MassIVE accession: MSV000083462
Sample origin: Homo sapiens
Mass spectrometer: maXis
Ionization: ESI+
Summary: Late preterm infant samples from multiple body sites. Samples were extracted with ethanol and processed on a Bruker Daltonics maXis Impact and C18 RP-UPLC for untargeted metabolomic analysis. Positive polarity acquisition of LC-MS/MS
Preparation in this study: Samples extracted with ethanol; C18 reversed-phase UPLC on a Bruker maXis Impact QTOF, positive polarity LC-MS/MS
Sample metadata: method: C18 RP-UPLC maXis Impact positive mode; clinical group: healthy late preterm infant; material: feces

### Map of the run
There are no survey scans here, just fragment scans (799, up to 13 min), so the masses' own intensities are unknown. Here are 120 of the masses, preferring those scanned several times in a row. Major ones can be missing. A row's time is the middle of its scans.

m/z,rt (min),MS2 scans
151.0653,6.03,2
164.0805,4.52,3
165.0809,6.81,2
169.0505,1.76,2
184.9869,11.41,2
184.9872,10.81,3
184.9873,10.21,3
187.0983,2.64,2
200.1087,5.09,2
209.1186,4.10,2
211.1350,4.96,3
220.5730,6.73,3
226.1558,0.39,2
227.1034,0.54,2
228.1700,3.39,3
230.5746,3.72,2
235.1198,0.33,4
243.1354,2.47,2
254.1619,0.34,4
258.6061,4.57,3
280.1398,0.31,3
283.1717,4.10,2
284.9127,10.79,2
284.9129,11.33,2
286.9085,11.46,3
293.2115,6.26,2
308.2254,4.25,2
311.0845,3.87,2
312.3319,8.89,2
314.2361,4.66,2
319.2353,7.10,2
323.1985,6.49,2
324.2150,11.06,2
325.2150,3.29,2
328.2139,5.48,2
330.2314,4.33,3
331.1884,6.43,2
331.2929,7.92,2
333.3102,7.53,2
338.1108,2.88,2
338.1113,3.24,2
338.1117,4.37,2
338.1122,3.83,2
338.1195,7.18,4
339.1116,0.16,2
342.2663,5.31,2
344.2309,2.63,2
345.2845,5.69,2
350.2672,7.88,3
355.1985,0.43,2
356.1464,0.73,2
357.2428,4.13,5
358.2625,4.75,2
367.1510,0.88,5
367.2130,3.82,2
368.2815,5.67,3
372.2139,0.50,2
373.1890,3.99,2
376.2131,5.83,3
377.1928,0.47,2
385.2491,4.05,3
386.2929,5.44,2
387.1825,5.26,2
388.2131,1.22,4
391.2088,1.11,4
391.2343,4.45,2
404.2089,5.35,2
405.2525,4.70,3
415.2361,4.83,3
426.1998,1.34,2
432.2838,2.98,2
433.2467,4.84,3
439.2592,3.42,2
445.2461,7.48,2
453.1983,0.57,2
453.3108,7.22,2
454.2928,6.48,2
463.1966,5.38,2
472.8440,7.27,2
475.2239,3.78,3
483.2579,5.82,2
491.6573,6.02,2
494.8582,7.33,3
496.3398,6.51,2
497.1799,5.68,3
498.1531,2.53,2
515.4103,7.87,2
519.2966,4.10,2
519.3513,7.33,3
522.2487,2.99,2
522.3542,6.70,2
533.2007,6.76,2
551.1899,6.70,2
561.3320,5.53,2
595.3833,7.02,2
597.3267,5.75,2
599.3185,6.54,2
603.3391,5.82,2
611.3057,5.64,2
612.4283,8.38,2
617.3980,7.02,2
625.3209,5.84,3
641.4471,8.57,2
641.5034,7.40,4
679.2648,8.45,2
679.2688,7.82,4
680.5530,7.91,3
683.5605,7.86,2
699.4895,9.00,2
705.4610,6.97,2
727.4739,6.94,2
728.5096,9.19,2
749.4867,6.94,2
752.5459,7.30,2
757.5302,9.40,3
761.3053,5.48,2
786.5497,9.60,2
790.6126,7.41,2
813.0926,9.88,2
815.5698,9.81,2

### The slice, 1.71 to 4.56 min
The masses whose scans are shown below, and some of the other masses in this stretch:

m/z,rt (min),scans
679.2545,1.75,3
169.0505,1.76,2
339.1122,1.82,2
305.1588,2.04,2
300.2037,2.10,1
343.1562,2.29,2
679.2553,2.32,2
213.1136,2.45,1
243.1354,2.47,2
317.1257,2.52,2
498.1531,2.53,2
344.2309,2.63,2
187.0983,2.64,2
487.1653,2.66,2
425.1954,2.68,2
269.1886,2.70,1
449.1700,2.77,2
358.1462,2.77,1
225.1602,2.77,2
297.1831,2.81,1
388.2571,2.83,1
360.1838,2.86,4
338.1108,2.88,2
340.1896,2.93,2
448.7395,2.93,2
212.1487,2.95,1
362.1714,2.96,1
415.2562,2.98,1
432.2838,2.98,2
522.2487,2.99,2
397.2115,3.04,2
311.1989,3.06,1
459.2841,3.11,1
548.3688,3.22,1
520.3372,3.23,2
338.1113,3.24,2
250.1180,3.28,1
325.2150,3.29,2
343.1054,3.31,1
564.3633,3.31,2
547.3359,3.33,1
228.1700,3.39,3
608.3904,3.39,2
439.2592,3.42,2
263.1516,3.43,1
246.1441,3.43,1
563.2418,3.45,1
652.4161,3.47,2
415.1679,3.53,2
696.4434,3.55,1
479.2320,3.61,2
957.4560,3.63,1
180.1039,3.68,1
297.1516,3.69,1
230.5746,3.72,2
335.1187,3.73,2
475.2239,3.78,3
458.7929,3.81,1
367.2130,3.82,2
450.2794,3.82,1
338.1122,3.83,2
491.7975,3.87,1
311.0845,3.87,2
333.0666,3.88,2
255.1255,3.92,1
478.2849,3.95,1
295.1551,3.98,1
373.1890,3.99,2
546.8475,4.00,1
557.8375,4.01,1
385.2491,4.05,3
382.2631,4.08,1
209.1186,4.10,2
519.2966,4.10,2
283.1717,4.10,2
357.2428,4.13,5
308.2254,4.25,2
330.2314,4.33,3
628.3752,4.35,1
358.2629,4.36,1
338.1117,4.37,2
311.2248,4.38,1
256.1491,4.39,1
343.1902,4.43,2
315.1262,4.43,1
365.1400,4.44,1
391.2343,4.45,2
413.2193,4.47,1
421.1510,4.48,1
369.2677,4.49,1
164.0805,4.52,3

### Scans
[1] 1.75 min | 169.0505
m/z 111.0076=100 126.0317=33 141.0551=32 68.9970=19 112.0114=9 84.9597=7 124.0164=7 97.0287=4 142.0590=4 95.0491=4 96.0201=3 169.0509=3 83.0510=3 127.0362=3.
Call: [M+H]+ of C8H8O4; best candidate, uncertain: 2,6-Dimethoxyquinone, COC1=CC(=O)C=C(OC)C1=O. Confidence 0.60.
Ranked candidates for C8H8O4 [M+H]+: 2,6-Dimethoxyquinone, COC1=CC(=O)C=C(OC)C1=O, p=0.60; 2,5-Dimethoxy-1,4-benzoquinone, COC1=CC(=O)C(OC)=CC1=O, p=0.14; 4,5-dimethoxycyclohexa-3,5-diene-1,2-dione, COC1=CC(=O)C(=O)C=C1OC, p=0.05; 3,5-dimethoxycyclohexa-3,5-diene-1,2-dione, COC1=CC(=O)C(=O)C(OC)=C1, p=0.04; none of these, p=0.17
Annotated peaks: m/z 68.9970 C3HO2+; m/z 97.0287 C5H5O2+ (C3H4O2 lost); m/z 111.0076 C5H3O3+ (C3H6O lost); m/z 141.0551 C7H9O3+ (CO lost); m/z 169.0509 C8H9O4+ precursor

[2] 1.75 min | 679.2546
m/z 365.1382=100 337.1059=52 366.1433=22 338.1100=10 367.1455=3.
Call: Formula candidates: C40H39O10+, score 0.16.

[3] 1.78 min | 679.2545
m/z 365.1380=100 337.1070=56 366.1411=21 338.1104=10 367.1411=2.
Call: Formula candidates: C40H39O10+, score 0.18.

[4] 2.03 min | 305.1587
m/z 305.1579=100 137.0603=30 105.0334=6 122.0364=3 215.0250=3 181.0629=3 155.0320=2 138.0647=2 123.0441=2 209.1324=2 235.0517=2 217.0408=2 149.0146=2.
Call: [M+Na]+ of C12H26O7, probably Hexaethylene glycol, OCCOCCOCCOCCOCCOCCO. Another ion of the same compound would help confirm this. Confidence 0.78.
Annotated peaks: m/z 105.0334 C7H5O+; m/z 123.0441 C7H7O2+; m/z 137.0603 C8H9O2+; m/z 305.1579 C12H26NaO7+ precursor

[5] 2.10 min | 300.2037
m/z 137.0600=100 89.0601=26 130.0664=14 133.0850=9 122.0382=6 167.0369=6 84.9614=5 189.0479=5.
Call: Appears at about the same time as scan 4, and the two masses fit one molecule, C12H26O7, as [M+Na]+ there and [M+NH4]+ here. [M+NH4]+ of C12H26O7, probably Hexaethylene glycol, OCCOCCOCCOCCOCCOCCO. Confidence 0.84.
Ranked candidates for C12H26O7 [M+NH4]+: Hexaethylene glycol, OCCOCCOCCOCCOCCOCCO, p=0.84; none of these, p=0.16
Annotated peaks: m/z 89.0601 C4H9O2+; m/z 133.0850 C6H13O3+; m/z 137.0600 C8H9O2+

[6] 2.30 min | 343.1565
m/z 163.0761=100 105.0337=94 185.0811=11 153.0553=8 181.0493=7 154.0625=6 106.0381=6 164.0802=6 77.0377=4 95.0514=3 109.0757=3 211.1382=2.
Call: [M+H]+ of C20H22O5; best candidate, uncertain: Di(propylene glycol) dibenzoate, CC(COCC(C)OC(=O)c1ccccc1)OC(=O)c1ccccc1. Confidence 0.59.
Ranked candidates for C20H22O5 [M+H]+: Di(propylene glycol) dibenzoate, CC(COCC(C)OC(=O)c1ccccc1)OC(=O)c1ccccc1, p=0.59; 2-(2-benzoyloxypropoxy)propyl benzoate, CC(COC(=O)c1ccccc1)OCC(C)OC(=O)c1ccccc1, p=0.11; 3-(3-benzoyloxypropoxy)propyl benzoate, O=C(OCCCOCCCOC(=O)c1ccccc1)c1ccccc1, p=0.10; 2-(1-benzoyloxypropan-2-yloxy)propyl benzoate, CC(COC(=O)c1ccccc1)OC(C)COC(=O)c1ccccc1, p=0.09; none of these, p=0.11
Annotated peaks: m/z 105.0337 C7H5O+; m/z 153.0553 C8H9O3+; m/z 163.0761 C10H11O2+; m/z 181.0493 C9H9O4+; m/z 185.0811 C9H13O4+

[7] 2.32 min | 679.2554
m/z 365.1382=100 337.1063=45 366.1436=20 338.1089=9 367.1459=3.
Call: Formula candidates: C40H39O10+, score 0.18.

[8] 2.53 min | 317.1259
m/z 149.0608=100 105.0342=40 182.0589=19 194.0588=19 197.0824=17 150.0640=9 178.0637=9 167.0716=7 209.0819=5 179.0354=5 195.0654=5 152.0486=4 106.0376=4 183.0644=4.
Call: Likely formula C14H20O8 ([M+H]+, ion C14H21O8+). This scan alone may not settle the call. Confidence 0.76.
Annotated peaks: m/z 105.0342 C7H5O+; m/z 149.0608 C9H9O2+; m/z 167.0716 C9H11O3+; m/z 195.0654 C10H11O4+; m/z 197.0824 C10H13O4+; m/z 209.0819 C11H13O4+

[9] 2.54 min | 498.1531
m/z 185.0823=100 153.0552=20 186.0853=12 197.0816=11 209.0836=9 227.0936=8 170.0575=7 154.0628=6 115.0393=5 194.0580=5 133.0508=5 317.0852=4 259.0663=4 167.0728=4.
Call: Ion formula probably C19H29N3NaO9S+. Another ion of the same compound would help confirm this. Confidence 0.70.
Annotated peaks: m/z 115.0393 C5H7O3+; m/z 133.0508 C5H9O4+; m/z 153.0552 C8H9O3+; m/z 185.0823 C9H13O4+; m/z 197.0816 C10H13O4+; m/z 209.0836 C8H17O4S+

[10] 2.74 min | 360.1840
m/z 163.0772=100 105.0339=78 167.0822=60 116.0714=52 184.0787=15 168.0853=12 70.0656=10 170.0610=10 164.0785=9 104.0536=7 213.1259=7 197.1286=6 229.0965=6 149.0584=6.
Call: Ion formula probably C20H26NO5+. This scan alone may not settle the call. Confidence 0.89.
Annotated peaks: m/z 70.0656 C4H8N+; m/z 105.0339 C7H5O+; m/z 116.0714 C5H10NO2+; m/z 163.0772 C10H11O2+; m/z 170.0610 C11H8NO+; m/z 213.1259 C15H17O+

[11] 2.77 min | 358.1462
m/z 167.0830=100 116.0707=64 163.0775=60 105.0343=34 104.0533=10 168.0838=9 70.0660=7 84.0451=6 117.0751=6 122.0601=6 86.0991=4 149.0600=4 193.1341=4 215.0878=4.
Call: Ion formula probably C15H24N3O5S+. Confidence 0.59.
Ranked candidates: CSCCC(NC(=O)C1CCC(=O)N1)C(=O)N1CCCC1C(=O)O as [M+H]+ (in silico), p=0.12; Glu-Met-Pro, CSCCC(NC(=O)C(N)CCC(=O)O)C(=O)N1CCCC1C(=O)O as [M+H-H2O]+, p=0.07; none of these, p=0.81
Annotated peaks: m/z 70.0660 C4H8N+; m/z 84.0451 C4H6NO+; m/z 104.0533 C4H10NS+; m/z 105.0343 C7H5O+; m/z 116.0707 C5H10NO2+; m/z 122.0601 C7H8NO+; m/z 149.0600 C9H9O2+; m/z 167.0830 C8H11N2O2+

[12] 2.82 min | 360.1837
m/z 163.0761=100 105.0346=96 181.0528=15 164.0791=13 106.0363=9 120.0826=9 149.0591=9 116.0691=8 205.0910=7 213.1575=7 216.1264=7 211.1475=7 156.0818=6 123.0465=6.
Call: [M+NH4]+ of C20H22O5; best candidate, uncertain: Di(propylene glycol) dibenzoate, CC(COCC(C)OC(=O)c1ccccc1)OC(=O)c1ccccc1. Confidence 0.60.
Ranked candidates for C20H22O5 [M+NH4]+: Di(propylene glycol) dibenzoate, CC(COCC(C)OC(=O)c1ccccc1)OC(=O)c1ccccc1, p=0.60; 2-(2-benzoyloxypropoxy)propyl benzoate, CC(COC(=O)c1ccccc1)OCC(C)OC(=O)c1ccccc1, p=0.14; 2-(1-benzoyloxypropan-2-yloxy)propyl benzoate, CC(COC(=O)c1ccccc1)OC(C)COC(=O)c1ccccc1, p=0.06; 3-(3-benzoyloxypropoxy)propyl benzoate, O=C(OCCCOCCCOC(=O)c1ccccc1)c1ccccc1, p=0.04; none of these, p=0.16
Annotated peaks: m/z 105.0346 C7H5O+; m/z 149.0591 C9H9O2+; m/z 156.0818 C11H10N+; m/z 163.0761 C10H11O2+; m/z 211.1475 C16H19+

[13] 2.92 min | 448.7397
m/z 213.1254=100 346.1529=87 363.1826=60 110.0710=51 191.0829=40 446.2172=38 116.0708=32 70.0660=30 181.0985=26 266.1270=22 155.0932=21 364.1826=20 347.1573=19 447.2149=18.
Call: Fragments with one fitting formula: 116.0708 C5H10NO2+, 70.0660 C4H8N+. Possible markers: 70.0660 (proline immonium).

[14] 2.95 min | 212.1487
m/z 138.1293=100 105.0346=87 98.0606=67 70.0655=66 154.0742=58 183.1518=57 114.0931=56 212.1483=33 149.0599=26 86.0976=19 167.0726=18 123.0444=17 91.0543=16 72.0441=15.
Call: Ion formula probably C11H19N2O2+. What was isolated is the M+1 isotope of that ion. Confidence 0.60.

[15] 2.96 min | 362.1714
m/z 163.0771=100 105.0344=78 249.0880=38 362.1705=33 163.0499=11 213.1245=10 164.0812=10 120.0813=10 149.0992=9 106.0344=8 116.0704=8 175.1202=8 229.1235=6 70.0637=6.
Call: Ion formula probably C16H25N3NaO5+. Another ion of the same compound would help confirm this. Confidence 0.70.
Annotated peaks: m/z 105.0344 C7H5O+; m/z 116.0704 C5H10NO2+; m/z 120.0813 C8H10N+; m/z 163.0499 C8H7N2O2+; m/z 163.0771 C10H11O2+; m/z 175.1202 C9H16N2Na+; m/z 229.1235 C15H17O2+; m/z 362.1705 C16H25N3NaO5+ precursor

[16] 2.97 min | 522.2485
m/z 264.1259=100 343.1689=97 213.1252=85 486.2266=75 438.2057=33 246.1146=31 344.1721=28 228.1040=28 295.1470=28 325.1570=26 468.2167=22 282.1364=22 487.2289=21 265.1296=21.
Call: Likely formula C25H35N3O9 ([M+H]+, ion C25H36N3O9+). Confidence 0.86. Class: Carboxylic acids and derivatives. This scan alone may not settle the call.
Ranked candidates for C25H35N3O9 [M+H]+: O=C(CNC(Cc1ccccc1)C(=O)N1CCCC1C(=O)N1CCCC1C(=O)O)C(O)C(O)C(O)CO (in silico), p=0.12; O=C(O)C1CCCN1C(=O)C1CCCN1C(=O)C(Cc1ccccc1)NCC1(O)OC(CO)C(O)C1O (in silico), p=0.03; none of these, p=0.85
Annotated peaks: m/z 213.1252 C10H17N2O3+; m/z 228.1040 C14H14NO2+; m/z 246.1146 C14H16NO3+; m/z 438.2057 C24H28N3O5+; m/z 468.2167 C25H30N3O6+ (3 H2O lost); m/z 486.2266 C25H32N3O7+ (2 H2O lost)

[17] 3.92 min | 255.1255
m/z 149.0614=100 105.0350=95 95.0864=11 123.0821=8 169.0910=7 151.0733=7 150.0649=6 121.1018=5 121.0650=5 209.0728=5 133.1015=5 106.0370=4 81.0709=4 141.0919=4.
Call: [M+H]+ of C13H18O5, probably 2-[2-(2-hydroxyethoxy)ethoxy]ethyl benzoate, O=C(OCCOCCOCCO)c1ccccc1. Confidence 0.77.
Ranked candidates for C13H18O5 [M+H]+: 2-[2-(2-hydroxyethoxy)ethoxy]ethyl benzoate, O=C(OCCOCCOCCO)c1ccccc1, p=0.77; none of these, p=0.23
Annotated peaks: m/z 95.0864 C7H11+; m/z 105.0350 C7H5O+ benzoyl; m/z 121.0650 C8H9O+; m/z 121.1018 C9H13+; m/z 123.0821 C8H11O+; m/z 133.1015 C10H13+; m/z 149.0614 C9H9O2+

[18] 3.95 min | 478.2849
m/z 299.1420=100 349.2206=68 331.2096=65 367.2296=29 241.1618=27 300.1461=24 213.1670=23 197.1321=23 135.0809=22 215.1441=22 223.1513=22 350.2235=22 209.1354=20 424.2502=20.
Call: Neutral losses: 3 H2O to 424.2502. Formula candidates: C23H44NO7S+, score 0.28.

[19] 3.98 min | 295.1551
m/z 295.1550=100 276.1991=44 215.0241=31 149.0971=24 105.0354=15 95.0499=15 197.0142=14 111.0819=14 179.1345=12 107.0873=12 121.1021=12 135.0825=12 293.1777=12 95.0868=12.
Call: Neutral losses: C6H10O4 to 149.0971. Fragments with one fitting formula: 121.1021 C9H13+, 111.0819 C7H11O+, 107.0873 C8H11+, 95.0868 C7H11+.

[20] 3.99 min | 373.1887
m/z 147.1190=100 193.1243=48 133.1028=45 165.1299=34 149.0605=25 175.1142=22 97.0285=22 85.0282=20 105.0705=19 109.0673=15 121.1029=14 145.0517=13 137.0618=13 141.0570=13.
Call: The ion is C18H29O8+. This scan alone may not settle the call.

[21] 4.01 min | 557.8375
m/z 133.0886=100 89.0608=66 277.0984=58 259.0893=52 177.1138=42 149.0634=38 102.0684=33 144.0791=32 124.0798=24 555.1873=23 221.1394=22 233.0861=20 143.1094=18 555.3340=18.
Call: Fragments with one fitting formula: 89.0608 C4H9O2+. Possible markers: 89.0608 (polyethylene glycol unit).

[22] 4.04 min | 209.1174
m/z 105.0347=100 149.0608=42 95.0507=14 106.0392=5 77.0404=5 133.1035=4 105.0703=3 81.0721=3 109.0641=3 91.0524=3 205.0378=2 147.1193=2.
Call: Likely formula C12H16O3 ([M+H]+, ion C12H17O3+). This scan alone may not settle the call. Confidence 0.86.
Ranked candidates for C12H16O3 [M+H]+: 2-propoxyethyl benzoate, CCCOCCOC(=O)c1ccccc1, p=0.27; 2-propan-2-yloxyethyl benzoate, CC(C)OCCOC(=O)c1ccccc1, p=0.07; none of these, p=0.66
Annotated peaks: m/z 95.0507 C6H7O+; m/z 105.0347 C7H5O+; m/z 149.0608 C9H9O2+ (C3H8O lost)

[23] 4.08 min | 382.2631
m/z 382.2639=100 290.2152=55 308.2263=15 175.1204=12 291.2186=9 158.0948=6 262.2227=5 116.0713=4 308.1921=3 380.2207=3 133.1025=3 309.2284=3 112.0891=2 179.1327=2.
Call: Fragments with one fitting formula: 133.1025 C10H13+, 116.0713 C5H10NO2+. Formula candidates: C18H40NO5S+, score 0.18.

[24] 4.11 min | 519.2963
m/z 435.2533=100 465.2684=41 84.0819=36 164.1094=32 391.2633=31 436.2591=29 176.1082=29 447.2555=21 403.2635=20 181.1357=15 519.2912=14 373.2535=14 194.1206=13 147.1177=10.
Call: Ion formula probably C24H43N2O10+. This scan alone may not settle the call. Confidence 0.69.
Annotated peaks: m/z 84.0819 C5H10N+; m/z 147.1177 C11H15+; m/z 176.1082 C11H14NO+; m/z 181.1357 C10H17N2O+; m/z 391.2633 C22H35N2O4+; m/z 403.2635 C23H35N2O4+; m/z 435.2533 C23H35N2O6+; m/z 465.2684 C22H41O10+ (C2H2N2 lost); m/z 519.2912 C24H43N2O10+ precursor

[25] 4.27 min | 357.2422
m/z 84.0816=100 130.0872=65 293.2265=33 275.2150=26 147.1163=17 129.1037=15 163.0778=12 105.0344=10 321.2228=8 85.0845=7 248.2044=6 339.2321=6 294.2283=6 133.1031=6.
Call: Likely formula C18H32N2O5 ([M+H]+, ion C18H33N2O5+). Confidence 0.97.
Annotated peaks: m/z 84.0816 C5H10N+; m/z 105.0344 C7H5O+; m/z 129.1037 C6H13N2O+; m/z 130.0872 C6H12NO2+; m/z 147.1163 C11H15+; m/z 275.2150 C17H27N2O+

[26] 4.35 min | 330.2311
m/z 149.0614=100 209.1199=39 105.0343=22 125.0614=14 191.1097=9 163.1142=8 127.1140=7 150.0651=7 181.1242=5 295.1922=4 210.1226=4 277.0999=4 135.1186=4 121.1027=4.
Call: Likely formula C17H28O5 ([M+NH4]+, ion C17H32NO5+). This scan alone may not settle the call. Confidence 0.74.
Annotated peaks: m/z 105.0343 C7H5O+; m/z 125.0614 C7H9O2+; m/z 149.0614 C9H9O2+; m/z 181.1242 C11H17O2+; m/z 295.1922 C17H27O4+ (H2O + NH3 lost)

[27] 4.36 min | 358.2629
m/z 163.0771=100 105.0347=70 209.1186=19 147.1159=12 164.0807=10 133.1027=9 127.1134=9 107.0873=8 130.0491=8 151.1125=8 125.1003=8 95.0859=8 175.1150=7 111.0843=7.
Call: Fragments with one fitting formula: 127.1134 C8H15O+, 107.0873 C8H11+, 95.0859 C7H11+.

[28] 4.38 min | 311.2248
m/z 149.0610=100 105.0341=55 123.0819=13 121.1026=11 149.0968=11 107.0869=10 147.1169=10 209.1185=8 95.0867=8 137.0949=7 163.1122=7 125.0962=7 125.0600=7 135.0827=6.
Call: The ion is C18H31O4+. This scan alone may not settle the call. Confidence 0.93.
Annotated peaks: m/z 95.0867 C7H11+; m/z 105.0341 C7H5O+; m/z 107.0869 C8H11+; m/z 121.1026 C9H13+; m/z 123.0819 C8H11O+; m/z 125.0600 C7H9O2+; m/z 125.0962 C8H13O+; m/z 137.0949 C9H13O+; m/z 147.1169 C11H15+; m/z 149.0610 C9H9O2+; m/z 149.0968 C10H13O+; m/z 163.1122 C11H15O+; m/z 209.1185 C12H17O3+

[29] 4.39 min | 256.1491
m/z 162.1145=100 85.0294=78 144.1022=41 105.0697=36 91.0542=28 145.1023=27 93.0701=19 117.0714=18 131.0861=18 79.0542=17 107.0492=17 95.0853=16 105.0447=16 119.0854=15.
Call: Fragments with one fitting formula: 93.0701 C7H9+.

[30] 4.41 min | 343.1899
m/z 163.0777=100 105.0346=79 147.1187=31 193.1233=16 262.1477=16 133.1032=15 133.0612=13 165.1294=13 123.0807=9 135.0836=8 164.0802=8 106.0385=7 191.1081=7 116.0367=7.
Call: Ion formula probably C14H32O7P+. The call may need more than this one scan. Some main peaks are unassigned, so the spectrum may be mixed.

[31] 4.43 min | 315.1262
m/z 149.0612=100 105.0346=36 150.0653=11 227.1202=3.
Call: Likely Diethylene glycol dibenzoate, O=C(OCCOCCOC(=O)c1ccccc1)c1ccccc1 or a close isomer (C18H18O5, [M+H]+). Confidence 0.89.
Ranked candidates for C18H18O5 [M+H]+: Diethylene glycol dibenzoate, O=C(OCCOCCOC(=O)c1ccccc1)c1ccccc1, p=0.48; none of these, p=0.52
Annotated peaks: m/z 105.0346 C7H5O+; m/z 149.0612 C9H9O2+

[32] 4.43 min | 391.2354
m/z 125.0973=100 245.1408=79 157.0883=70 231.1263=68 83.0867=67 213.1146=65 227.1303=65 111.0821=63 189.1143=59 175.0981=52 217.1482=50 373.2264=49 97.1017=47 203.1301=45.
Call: Ion formula probably C19H35O8+.
Annotated peaks: m/z 83.0867 C6H11+; m/z 97.1017 C7H13+; m/z 111.0821 C7H11O+; m/z 125.0973 C8H13O+; m/z 175.0981 C8H15O4+; m/z 189.1143 C9H17O4+; m/z 203.1301 C10H19O4+; m/z 213.1146 C11H17O4+; m/z 227.1303 C12H19O4+; m/z 245.1408 C12H21O5+; m/z 373.2264 C19H33O7+ (H2O lost)

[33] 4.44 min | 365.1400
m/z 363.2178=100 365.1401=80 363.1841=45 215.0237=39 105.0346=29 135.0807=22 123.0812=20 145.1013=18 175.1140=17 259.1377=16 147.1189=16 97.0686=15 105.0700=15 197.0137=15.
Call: Ion formula probably C20H22NaO5+. Another ion of the same compound would help confirm this.

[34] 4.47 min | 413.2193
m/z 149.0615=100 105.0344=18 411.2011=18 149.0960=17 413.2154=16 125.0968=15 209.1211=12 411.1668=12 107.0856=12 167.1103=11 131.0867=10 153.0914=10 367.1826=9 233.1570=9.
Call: Ion formula probably C21H33O8+. This scan alone may not settle the call. Confidence 0.72.
Annotated peaks: m/z 105.0344 C7H5O+; m/z 107.0856 C8H11+; m/z 125.0968 C8H13O+; m/z 131.0867 C10H11+; m/z 149.0615 C9H9O2+; m/z 149.0960 C10H13O+; m/z 153.0914 C9H13O2+; m/z 413.2154 C21H33O8+ precursor

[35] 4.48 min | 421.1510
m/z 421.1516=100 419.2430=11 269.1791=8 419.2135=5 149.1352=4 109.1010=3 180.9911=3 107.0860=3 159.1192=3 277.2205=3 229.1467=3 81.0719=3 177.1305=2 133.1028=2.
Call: Ion formula probably C19H26NaO9+. This scan alone may not settle the call.

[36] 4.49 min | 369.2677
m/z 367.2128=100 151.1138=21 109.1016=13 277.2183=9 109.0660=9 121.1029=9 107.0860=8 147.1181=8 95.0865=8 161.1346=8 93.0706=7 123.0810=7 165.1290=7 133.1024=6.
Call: Ion formula probably C21H37O5+. This scan alone may not settle the call. Some main peaks are unassigned, so the spectrum may be mixed.

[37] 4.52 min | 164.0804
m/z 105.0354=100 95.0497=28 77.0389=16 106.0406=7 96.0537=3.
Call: Ion formula probably C10H11O2+. What was isolated is the M+1 isotope of that ion.

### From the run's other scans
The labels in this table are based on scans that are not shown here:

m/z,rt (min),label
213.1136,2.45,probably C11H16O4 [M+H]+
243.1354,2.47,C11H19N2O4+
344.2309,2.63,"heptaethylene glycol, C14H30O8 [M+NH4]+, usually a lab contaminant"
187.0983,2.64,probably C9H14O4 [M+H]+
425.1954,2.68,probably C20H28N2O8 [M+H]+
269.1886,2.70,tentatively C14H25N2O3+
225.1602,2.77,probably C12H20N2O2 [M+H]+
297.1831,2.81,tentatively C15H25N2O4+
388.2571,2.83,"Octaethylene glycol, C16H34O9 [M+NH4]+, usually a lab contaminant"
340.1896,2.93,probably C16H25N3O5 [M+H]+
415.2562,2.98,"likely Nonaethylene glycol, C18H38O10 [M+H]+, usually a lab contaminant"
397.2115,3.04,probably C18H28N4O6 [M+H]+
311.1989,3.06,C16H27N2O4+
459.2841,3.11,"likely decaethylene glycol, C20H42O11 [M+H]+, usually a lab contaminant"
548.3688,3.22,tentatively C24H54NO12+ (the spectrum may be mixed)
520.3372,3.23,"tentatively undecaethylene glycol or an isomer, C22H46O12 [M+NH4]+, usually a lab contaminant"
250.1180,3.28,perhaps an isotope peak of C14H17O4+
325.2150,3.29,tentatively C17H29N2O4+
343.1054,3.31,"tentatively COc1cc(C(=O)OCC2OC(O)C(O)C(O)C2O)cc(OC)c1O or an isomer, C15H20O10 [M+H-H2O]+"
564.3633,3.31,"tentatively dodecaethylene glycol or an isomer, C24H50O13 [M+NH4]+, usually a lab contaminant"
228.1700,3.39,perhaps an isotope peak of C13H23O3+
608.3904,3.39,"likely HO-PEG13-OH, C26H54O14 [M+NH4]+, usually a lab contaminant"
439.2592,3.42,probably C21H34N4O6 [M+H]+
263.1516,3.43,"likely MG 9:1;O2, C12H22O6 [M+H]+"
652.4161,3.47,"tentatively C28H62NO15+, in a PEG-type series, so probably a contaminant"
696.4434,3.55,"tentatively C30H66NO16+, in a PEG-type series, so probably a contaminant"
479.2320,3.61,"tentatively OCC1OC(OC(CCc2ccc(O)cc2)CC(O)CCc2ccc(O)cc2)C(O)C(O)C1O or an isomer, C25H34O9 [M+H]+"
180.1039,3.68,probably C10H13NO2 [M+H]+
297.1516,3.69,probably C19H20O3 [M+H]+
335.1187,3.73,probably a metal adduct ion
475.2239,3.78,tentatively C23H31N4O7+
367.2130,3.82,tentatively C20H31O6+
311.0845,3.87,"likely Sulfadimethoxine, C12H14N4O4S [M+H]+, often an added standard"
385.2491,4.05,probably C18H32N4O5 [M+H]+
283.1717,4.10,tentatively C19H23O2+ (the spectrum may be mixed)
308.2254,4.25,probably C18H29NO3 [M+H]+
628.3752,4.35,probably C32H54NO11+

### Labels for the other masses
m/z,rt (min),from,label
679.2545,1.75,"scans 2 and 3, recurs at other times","not assigned (perhaps background, or a peak's tail)"
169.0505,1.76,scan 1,"tentatively 2,6-Dimethoxyquinone, C8H8O4 [M+H]+"
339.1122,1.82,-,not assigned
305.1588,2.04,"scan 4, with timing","probably [M+Na]+ of the molecule that gives 300.2037 (likely Hexaethylene glycol), usually a lab contaminant"
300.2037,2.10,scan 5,"likely Hexaethylene glycol, C12H26O7 [M+NH4]+, usually a lab contaminant"
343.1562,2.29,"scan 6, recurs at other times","tentatively Di(propylene glycol) dibenzoate, C20H22O5 [M+H]+, usually a lab contaminant (perhaps background, or a peak's tail)"
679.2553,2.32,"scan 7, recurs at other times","not assigned (perhaps background, or a peak's tail)"
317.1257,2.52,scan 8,probably C14H20O8 [M+H]+
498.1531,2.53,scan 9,tentatively C19H29N3NaO9S+
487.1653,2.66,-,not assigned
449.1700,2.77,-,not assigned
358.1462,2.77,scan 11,tentatively C15H24N3O5S+
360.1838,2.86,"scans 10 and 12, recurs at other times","tentatively Di(propylene glycol) dibenzoate, C20H22O5 [M+NH4]+, usually a lab contaminant (perhaps background, or a peak's tail)"
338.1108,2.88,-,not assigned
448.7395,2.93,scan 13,not assigned
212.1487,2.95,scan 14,perhaps an isotope peak of C11H19N2O2+
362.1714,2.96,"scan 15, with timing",probably [M+Na]+ of the molecule that gives 340.1896 (C16H25N3O5)
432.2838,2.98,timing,"probably [M+NH4]+ of the molecule that gives 415.2562 (likely Nonaethylene glycol), usually a lab contaminant"
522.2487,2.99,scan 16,probably C25H35N3O9 [M+H]+
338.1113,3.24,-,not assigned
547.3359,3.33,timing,"probably [M+H]+ of the molecule that gives 564.3633 (tentatively dodecaethylene glycol or an isomer), usually a lab contaminant"
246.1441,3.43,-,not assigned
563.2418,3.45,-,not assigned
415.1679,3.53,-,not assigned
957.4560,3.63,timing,probably [2M+H]+ of the molecule that gives 479.2320 (C25H34O9)
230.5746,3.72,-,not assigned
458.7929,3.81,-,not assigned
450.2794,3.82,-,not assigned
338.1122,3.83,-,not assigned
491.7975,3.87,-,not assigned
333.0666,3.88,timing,"probably [M+Na]+ of the molecule that gives 311.0845 (likely Sulfadimethoxine), often an added standard"
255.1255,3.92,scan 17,"likely 2-[2-(2-hydroxyethoxy)ethoxy]ethyl benzoate, C13H18O5 [M+H]+, usually a lab contaminant"
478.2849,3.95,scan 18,not assigned
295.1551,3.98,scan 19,not assigned
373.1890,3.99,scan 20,probably C18H29O8+
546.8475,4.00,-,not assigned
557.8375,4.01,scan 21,not assigned
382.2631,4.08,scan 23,not assigned
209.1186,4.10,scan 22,probably C12H16O3 [M+H]+
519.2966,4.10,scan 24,tentatively C24H43N2O10+
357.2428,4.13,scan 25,probably C18H32N2O5 [M+H]+
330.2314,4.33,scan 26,probably C17H28O5 [M+NH4]+
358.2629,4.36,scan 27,not assigned
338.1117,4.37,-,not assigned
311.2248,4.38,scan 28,probably C18H31O4+
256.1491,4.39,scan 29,not assigned
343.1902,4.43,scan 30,tentatively C14H32O7P+ (the spectrum may be mixed)
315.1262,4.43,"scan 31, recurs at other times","likely Diethylene glycol dibenzoate or an isomer, C18H18O5 [M+H]+, usually a lab contaminant (perhaps background, or a peak's tail)"
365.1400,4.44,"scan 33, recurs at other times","tentatively C20H22NaO5+ (perhaps background, or a peak's tail)"
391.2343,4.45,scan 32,tentatively C19H35O8+
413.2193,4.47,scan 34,tentatively C21H33O8+
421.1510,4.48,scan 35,tentatively C19H26NaO9+
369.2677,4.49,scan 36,tentatively C21H37O5+ (the spectrum may be mixed)
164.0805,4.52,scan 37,perhaps an isotope peak of C10H11O2+

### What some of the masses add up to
- At 2.10 min, 2 masses probably come from one molecule, likely Hexaethylene glycol (C12H26O7), usually a lab contaminant: 300.2037 [M+NH4]+ and 305.1588 [M+Na]+.
- At 2.93 min, 2 masses probably come from one molecule, C16H25N3O5: 340.1896 [M+H]+ and 362.1714 [M+Na]+.
- At 2.98 min, 2 masses probably come from one molecule, likely Nonaethylene glycol (C18H38O10), usually a lab contaminant: 415.2562 [M+H]+ and 432.2838 [M+NH4]+.
- At 3.31 min, 2 masses probably come from one molecule, tentatively dodecaethylene glycol or an isomer (C24H50O13), usually a lab contaminant: 564.3633 [M+NH4]+ and 547.3359 [M+H]+.
- At 3.61 min, 2 masses probably come from one molecule, tentatively OCC1OC(OC(CCc2ccc(O)cc2)CC(O)CCc2ccc(O)cc2)C(O)C(O)C1O or an isomer (C25H34O9): 479.2320 [M+H]+ and 957.4560 [2M+H]+.
- At 3.87 min, 2 masses probably come from one molecule, likely Sulfadimethoxine (C12H14N4O4S), often an added standard: 311.0845 [M+H]+ and 333.0666 [M+Na]+.